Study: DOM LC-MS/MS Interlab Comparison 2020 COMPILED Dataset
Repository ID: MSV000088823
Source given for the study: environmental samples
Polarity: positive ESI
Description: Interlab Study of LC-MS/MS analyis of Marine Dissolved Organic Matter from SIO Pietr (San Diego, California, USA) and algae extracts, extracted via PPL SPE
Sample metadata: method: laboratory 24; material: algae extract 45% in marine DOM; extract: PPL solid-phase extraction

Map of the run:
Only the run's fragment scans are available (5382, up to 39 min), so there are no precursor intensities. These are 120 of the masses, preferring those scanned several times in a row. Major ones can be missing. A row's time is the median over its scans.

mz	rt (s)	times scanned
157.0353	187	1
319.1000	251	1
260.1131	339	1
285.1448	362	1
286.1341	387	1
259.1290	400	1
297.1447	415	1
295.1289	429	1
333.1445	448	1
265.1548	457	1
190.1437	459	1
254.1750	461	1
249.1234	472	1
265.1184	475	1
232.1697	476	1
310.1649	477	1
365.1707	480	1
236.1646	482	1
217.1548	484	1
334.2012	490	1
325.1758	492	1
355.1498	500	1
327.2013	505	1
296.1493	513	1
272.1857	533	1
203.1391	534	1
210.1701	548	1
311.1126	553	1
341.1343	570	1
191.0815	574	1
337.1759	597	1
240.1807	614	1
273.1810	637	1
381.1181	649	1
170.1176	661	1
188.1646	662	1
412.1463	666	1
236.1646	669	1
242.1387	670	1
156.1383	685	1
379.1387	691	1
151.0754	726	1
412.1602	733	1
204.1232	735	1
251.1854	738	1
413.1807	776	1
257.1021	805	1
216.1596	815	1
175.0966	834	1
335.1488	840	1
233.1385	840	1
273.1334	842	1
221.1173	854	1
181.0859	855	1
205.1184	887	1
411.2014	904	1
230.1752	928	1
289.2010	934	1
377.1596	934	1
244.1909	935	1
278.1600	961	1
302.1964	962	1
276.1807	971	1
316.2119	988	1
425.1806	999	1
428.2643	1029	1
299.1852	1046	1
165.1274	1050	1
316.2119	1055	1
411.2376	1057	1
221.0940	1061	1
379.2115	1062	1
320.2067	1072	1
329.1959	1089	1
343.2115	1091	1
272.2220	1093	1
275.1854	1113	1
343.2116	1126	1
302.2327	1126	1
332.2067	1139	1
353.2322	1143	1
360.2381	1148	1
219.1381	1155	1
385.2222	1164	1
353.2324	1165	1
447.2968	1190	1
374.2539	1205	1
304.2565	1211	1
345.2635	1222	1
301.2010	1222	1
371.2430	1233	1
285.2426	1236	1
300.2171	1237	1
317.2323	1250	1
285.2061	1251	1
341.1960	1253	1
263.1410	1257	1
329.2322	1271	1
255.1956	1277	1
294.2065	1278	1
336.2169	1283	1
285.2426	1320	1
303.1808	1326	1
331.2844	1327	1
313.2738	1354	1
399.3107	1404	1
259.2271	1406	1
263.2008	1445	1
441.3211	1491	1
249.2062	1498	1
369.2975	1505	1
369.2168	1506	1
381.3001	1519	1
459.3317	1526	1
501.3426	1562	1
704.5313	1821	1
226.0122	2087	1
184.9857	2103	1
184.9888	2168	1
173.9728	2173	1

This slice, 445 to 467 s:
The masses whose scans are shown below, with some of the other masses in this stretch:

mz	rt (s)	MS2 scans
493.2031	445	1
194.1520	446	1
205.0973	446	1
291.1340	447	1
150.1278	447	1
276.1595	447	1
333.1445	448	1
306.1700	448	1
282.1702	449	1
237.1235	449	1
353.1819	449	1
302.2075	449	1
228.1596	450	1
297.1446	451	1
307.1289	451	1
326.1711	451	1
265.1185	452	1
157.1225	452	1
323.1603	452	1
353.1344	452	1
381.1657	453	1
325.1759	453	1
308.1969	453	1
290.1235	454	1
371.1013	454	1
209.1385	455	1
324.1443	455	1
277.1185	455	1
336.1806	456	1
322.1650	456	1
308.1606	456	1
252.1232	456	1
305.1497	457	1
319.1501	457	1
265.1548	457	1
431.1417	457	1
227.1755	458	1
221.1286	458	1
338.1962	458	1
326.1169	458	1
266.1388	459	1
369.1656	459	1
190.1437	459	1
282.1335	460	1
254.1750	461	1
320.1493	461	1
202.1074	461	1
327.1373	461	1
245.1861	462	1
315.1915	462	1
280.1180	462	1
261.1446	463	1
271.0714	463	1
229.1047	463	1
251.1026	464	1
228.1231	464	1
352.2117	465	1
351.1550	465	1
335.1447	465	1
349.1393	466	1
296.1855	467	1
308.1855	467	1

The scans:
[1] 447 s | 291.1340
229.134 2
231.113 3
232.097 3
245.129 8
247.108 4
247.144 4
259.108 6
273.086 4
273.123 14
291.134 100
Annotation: Composition C15H19N2O4+; not identified further.

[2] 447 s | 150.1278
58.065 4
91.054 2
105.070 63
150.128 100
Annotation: Composition C10H16N+; not identified further. Class: Benzene and substituted derivatives.

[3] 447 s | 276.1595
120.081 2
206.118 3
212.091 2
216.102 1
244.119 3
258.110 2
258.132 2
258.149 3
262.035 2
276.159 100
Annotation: Peaks explained: 258.149 C16H20NO2+, 206.118 C12H16NO2+. Composition C16H22NO3+; not identified further.

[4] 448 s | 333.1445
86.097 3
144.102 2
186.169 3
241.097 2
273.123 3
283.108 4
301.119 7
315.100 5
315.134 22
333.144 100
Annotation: Fragment formulas: 315.134 C17H19N2O4+, 301.119 C16H17N2O4+, 283.108 C16H15N2O3+, 86.097 C5H12N+. Ion C17H21N2O5+, likely [M+H]+ of C17H20N2O5; structure open.

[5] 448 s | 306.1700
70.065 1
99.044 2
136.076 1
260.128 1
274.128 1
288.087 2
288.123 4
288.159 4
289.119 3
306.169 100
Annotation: Losses from the precursor: H2O to 288.159, C2H6O to 260.128. Fragment formulas: 260.128 C15H18NO3+, 99.044 C5H7O2+. Ion formula probably C17H24NO4+.

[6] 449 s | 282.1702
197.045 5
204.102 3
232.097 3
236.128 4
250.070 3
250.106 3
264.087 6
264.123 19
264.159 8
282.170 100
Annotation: Losses from the precursor: H2O to 264.159, C2H6O to 236.128. Ion formula probably C15H24NO4+.

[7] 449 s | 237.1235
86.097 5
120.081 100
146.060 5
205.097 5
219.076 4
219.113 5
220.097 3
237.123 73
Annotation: Composition C12H17N2O3+; not identified further. Class: Carboxylic acids and derivatives.

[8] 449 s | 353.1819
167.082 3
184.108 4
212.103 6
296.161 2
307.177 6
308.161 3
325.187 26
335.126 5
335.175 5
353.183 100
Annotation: Peaks explained: 325.187 C15H25N4O4+, 307.177 C15H23N4O3+. Composition C16H25N4O5+; not identified further.

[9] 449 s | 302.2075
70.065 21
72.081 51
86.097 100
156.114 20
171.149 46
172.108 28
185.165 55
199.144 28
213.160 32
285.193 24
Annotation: Peaks explained: 185.165 C10H21N2O+, 86.097 C5H12N+, 72.081 C4H10N+. Ion C14H28N3O4+, likely [M+H]+ of C14H27N3O4; structure open.
Structure candidates for C14H27N3O4 [M+H]+, most likely first:
- 0.09 Leu-Val-Ala, CC(C)CC(N)C(=O)NC(C(=O)NC(C)C(=O)O)C(C)C
- 0.08 Val-Ile-Ala, CCC(C)C(NC(=O)C(N)C(C)C)C(=O)NC(C)C(=O)O
- 0.08 Val-Leu-Ala, CC(C)CC(NC(=O)C(N)C(C)C)C(=O)NC(C)C(=O)O
- 0.07 Leu-Ala-Val, CC(C)CC(N)C(=O)NC(C)C(=O)NC(C(=O)O)C(C)C
- 0.06 Ile-Val-Ala, CCC(C)C(N)C(=O)NC(C(=O)NC(C)C(=O)O)C(C)C
- 0.62 other

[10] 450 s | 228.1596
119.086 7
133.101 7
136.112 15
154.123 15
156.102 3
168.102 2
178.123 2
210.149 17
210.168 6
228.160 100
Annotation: Ion C12H22NO3+, likely [M+H]+ of C12H21NO3; structure open.

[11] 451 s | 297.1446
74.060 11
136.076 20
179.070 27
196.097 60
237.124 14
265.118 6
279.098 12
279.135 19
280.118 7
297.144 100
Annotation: Assigned ions: 196.097 C10H14NO3+, 179.070 C10H11O3+, 136.076 C8H10NO+. Ion C14H21N2O5+, likely [M+H]+ of C14H20N2O5; structure open. Class: Carboxylic acids and derivatives.

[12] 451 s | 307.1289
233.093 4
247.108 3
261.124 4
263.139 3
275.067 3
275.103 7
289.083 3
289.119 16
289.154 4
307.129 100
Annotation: Composition C15H19N2O5+; not identified further.

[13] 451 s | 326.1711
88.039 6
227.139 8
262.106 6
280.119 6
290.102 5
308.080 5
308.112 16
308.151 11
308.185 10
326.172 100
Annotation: By mass alone: 88.039 C3H6NO2+.

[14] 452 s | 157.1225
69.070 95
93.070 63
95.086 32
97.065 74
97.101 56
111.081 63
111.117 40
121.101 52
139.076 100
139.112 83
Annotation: Losses from the precursor: H2O to 139.112, 2 H2O to 121.101, C2H6O to 111.081, C2H4O2 to 97.101. Fragment formulas: 139.112 C9H15O+, 97.065 C6H9O+, 69.070 C5H9+. Ion C9H17O2+, likely [M+H]+ of C9H16O2; structure open.

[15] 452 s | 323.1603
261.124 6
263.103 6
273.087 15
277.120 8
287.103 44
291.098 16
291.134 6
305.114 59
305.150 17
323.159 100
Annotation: Losses from the precursor: H2O to 305.150. Ion formula probably C16H23N2O5+. This spectrum alone may not be enough to confirm it.

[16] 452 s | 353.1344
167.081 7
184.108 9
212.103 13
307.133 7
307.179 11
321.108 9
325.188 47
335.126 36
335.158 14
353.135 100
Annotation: Losses from the precursor: CH4O to 321.108. Ion formula probably C16H21N2O7+. This scan alone may not settle the call.

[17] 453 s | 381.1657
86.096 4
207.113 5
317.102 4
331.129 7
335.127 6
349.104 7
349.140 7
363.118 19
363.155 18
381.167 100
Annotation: Losses from the precursor: H2O to 363.155, CH4O to 349.140. By mass alone: 86.096 C5H12N+. Possible markers: 86.096 (leucine or isoleucine immonium).

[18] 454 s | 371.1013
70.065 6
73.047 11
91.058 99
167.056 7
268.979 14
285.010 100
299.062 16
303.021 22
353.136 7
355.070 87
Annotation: Reads as siloxane background ion.

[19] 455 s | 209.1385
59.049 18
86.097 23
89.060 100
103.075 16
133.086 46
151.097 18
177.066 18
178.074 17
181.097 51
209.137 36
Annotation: By mass alone: 151.097 C6H15O4+, 133.086 C6H13O3+, 89.060 C4H9O2+, 86.097 C5H12N+, 59.049 C3H7O+. Possible markers: 133.086 (polyethylene glycol unit), 89.060 (polyethylene glycol unit), 86.097 (leucine or isoleucine immonium).

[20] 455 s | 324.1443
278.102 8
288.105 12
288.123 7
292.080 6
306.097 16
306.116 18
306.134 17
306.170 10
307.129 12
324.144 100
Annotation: Losses from the precursor: H2O to 306.134, 2 H2O to 288.123, C2H6O to 278.102. Ion formula probably C16H22NO6+. This spectrum alone may not be enough to confirm it.

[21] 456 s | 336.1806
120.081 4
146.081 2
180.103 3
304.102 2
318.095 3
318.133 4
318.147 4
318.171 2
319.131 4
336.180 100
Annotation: Losses from the precursor: H2O to 318.171. Ion formula probably C18H26NO5+.

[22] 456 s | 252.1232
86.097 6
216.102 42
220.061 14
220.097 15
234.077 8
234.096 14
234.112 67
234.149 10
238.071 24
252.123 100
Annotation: Losses from the precursor: H2O to 234.112, CH4O to 220.097, 2 H2O to 216.102. Ion C13H18NO4+, likely [M+H]+ of C13H17NO4; structure open.

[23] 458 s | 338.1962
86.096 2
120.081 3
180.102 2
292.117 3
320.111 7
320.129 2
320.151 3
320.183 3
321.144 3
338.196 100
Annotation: Composition C18H28NO5+; not identified further. This ion alone may not settle the call.

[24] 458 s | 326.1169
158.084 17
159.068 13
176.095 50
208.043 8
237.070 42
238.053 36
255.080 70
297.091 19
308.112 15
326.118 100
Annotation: Ion C14H20N3O4S+, likely [M+H]+ of C14H19N3O4S; structure open.

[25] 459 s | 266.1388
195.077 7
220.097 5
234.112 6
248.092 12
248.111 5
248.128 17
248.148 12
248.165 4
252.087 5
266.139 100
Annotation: Probably not a sample metabolite as such: calcium adduct ion, CaC11H25NO2Na+.

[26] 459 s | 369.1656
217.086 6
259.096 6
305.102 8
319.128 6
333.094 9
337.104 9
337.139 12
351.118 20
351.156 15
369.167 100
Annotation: Losses from the precursor: H2O to 351.156, CH4O to 337.139. Ion formula probably C17H25N2O7+. This ion alone may not settle the call.

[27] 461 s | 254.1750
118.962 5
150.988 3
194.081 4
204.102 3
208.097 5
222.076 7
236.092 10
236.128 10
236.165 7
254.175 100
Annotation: Losses from the precursor: H2O to 236.165. Ion formula probably C14H24NO3+. This spectrum alone may not be enough to confirm it.

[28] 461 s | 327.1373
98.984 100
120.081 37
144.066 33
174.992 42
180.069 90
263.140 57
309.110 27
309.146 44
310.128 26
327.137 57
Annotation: By mass alone: 144.066 C6H10NO3+, 120.081 C8H10N+. Possible markers: 120.081 (phenylalanine immonium).

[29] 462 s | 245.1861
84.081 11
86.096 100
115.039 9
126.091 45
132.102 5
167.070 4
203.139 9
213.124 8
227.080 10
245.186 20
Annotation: Fragments: 203.139 C9H19N2O3+, 132.102 C6H14NO2+, 126.091 C7H12NO+, 115.039 C5H7O3+, 86.096 C5H12N+, 84.081 C5H10N+. Ion C12H25N2O3+, likely [M+H]+ of C12H24N2O3; structure open. Class: Carboxylic acids and derivatives.

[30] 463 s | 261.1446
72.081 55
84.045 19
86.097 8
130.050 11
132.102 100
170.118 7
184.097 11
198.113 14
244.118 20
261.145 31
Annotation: Losses from the precursor: NH3 to 244.118, C5H7NO3 to 132.102. Assigned product ions: 132.102 C6H14NO2+, 72.081 C4H10N+. Tentatively gamma-Glutamylleucine, CC(C)CC(NC(=O)CCC(N)C(=O)O)C(=O)O or a related isomer (C11H20N2O5, [M+H]+). Class: Carboxylic acids and derivatives.

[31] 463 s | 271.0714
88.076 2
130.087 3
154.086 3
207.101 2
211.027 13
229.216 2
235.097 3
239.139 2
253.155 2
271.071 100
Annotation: By mass alone: 88.076 C4H10NO+. Formula candidates: C14H11N2O4+, score 0.88. The first would be C14H10N2O4 as [M+H]+.

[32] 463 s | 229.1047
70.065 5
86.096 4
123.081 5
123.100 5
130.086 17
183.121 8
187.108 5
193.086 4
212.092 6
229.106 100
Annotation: By mass alone: 86.096 C5H12N+, 70.065 C4H8N+. Possible markers: 86.096 (leucine or isoleucine immonium), 70.065 (proline immonium).

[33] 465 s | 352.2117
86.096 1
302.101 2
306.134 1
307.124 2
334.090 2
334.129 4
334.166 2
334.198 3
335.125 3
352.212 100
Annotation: Ion formula probably C19H30NO5+. This ion alone may not settle the call.

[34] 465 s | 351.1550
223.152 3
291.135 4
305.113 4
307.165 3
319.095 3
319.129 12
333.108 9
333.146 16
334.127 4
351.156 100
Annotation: Losses from the precursor: CH4O to 319.129, CO2 to 307.165, C2H6O to 305.113, C2H4O2 to 291.135. Ion formula probably C17H23N2O6+.

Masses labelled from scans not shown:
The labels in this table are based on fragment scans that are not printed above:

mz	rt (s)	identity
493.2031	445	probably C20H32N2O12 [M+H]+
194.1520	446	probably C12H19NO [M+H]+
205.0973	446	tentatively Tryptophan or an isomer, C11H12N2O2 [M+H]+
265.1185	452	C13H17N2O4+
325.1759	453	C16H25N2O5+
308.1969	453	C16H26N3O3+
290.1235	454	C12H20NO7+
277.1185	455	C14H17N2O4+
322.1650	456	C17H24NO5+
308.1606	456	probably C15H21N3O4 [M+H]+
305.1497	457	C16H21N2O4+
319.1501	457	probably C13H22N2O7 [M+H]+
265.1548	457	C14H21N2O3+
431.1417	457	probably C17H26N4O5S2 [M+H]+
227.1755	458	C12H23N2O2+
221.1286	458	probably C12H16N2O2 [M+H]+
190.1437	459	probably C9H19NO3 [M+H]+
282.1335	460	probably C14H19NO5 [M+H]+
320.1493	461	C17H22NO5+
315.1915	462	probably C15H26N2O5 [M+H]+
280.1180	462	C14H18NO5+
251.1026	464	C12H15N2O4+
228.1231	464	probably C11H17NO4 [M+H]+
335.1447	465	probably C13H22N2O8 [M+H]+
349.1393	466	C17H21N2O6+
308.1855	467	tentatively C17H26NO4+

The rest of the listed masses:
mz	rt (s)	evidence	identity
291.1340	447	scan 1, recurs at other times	C15H19N2O4+ (perhaps background, or a peak's tail)
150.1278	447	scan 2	C10H16N+
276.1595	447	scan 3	C16H22NO3+
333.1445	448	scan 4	probably C17H20N2O5 [M+H]+
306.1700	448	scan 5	tentatively C17H24NO4+
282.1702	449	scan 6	tentatively C15H24NO4+
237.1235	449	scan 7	C12H17N2O3+
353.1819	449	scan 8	C16H25N4O5+
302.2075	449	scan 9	probably C14H27N3O4 [M+H]+
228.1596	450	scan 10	probably C12H21NO3 [M+H]+
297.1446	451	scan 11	probably C14H20N2O5 [M+H]+
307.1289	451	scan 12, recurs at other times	C15H19N2O5+ (perhaps background, or a peak's tail)
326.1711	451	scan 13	unknown
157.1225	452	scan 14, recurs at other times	probably C9H16O2 [M+H]+ (perhaps background, or a peak's tail)
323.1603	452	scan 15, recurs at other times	tentatively C16H23N2O5+ (perhaps background, or a peak's tail)
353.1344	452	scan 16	tentatively C16H21N2O7+
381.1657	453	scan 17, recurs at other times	unknown (perhaps background, or a peak's tail)
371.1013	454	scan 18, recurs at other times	probably a siloxane background ion (perhaps background, or a peak's tail)
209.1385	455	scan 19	unknown
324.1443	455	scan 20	tentatively C16H22NO6+
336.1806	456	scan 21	tentatively C18H26NO5+
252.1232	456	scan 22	probably C13H17NO4 [M+H]+
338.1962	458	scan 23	probably C18H28NO5+
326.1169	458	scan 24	probably C14H19N3O4S [M+H]+
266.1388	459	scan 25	probably a calcium adduct ion
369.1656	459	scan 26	tentatively C17H25N2O7+
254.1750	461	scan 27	tentatively C14H24NO3+
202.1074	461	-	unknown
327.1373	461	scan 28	unknown
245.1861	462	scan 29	probably C12H24N2O3 [M+H]+
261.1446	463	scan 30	tentatively gamma-Glutamylleucine or an isomer, C11H20N2O5 [M+H]+
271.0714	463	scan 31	unknown
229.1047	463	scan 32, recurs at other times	unknown (perhaps background, or a peak's tail)
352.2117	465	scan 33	tentatively C19H30NO5+
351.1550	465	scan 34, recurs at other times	tentatively C17H23N2O6+ (perhaps background, or a peak's tail)
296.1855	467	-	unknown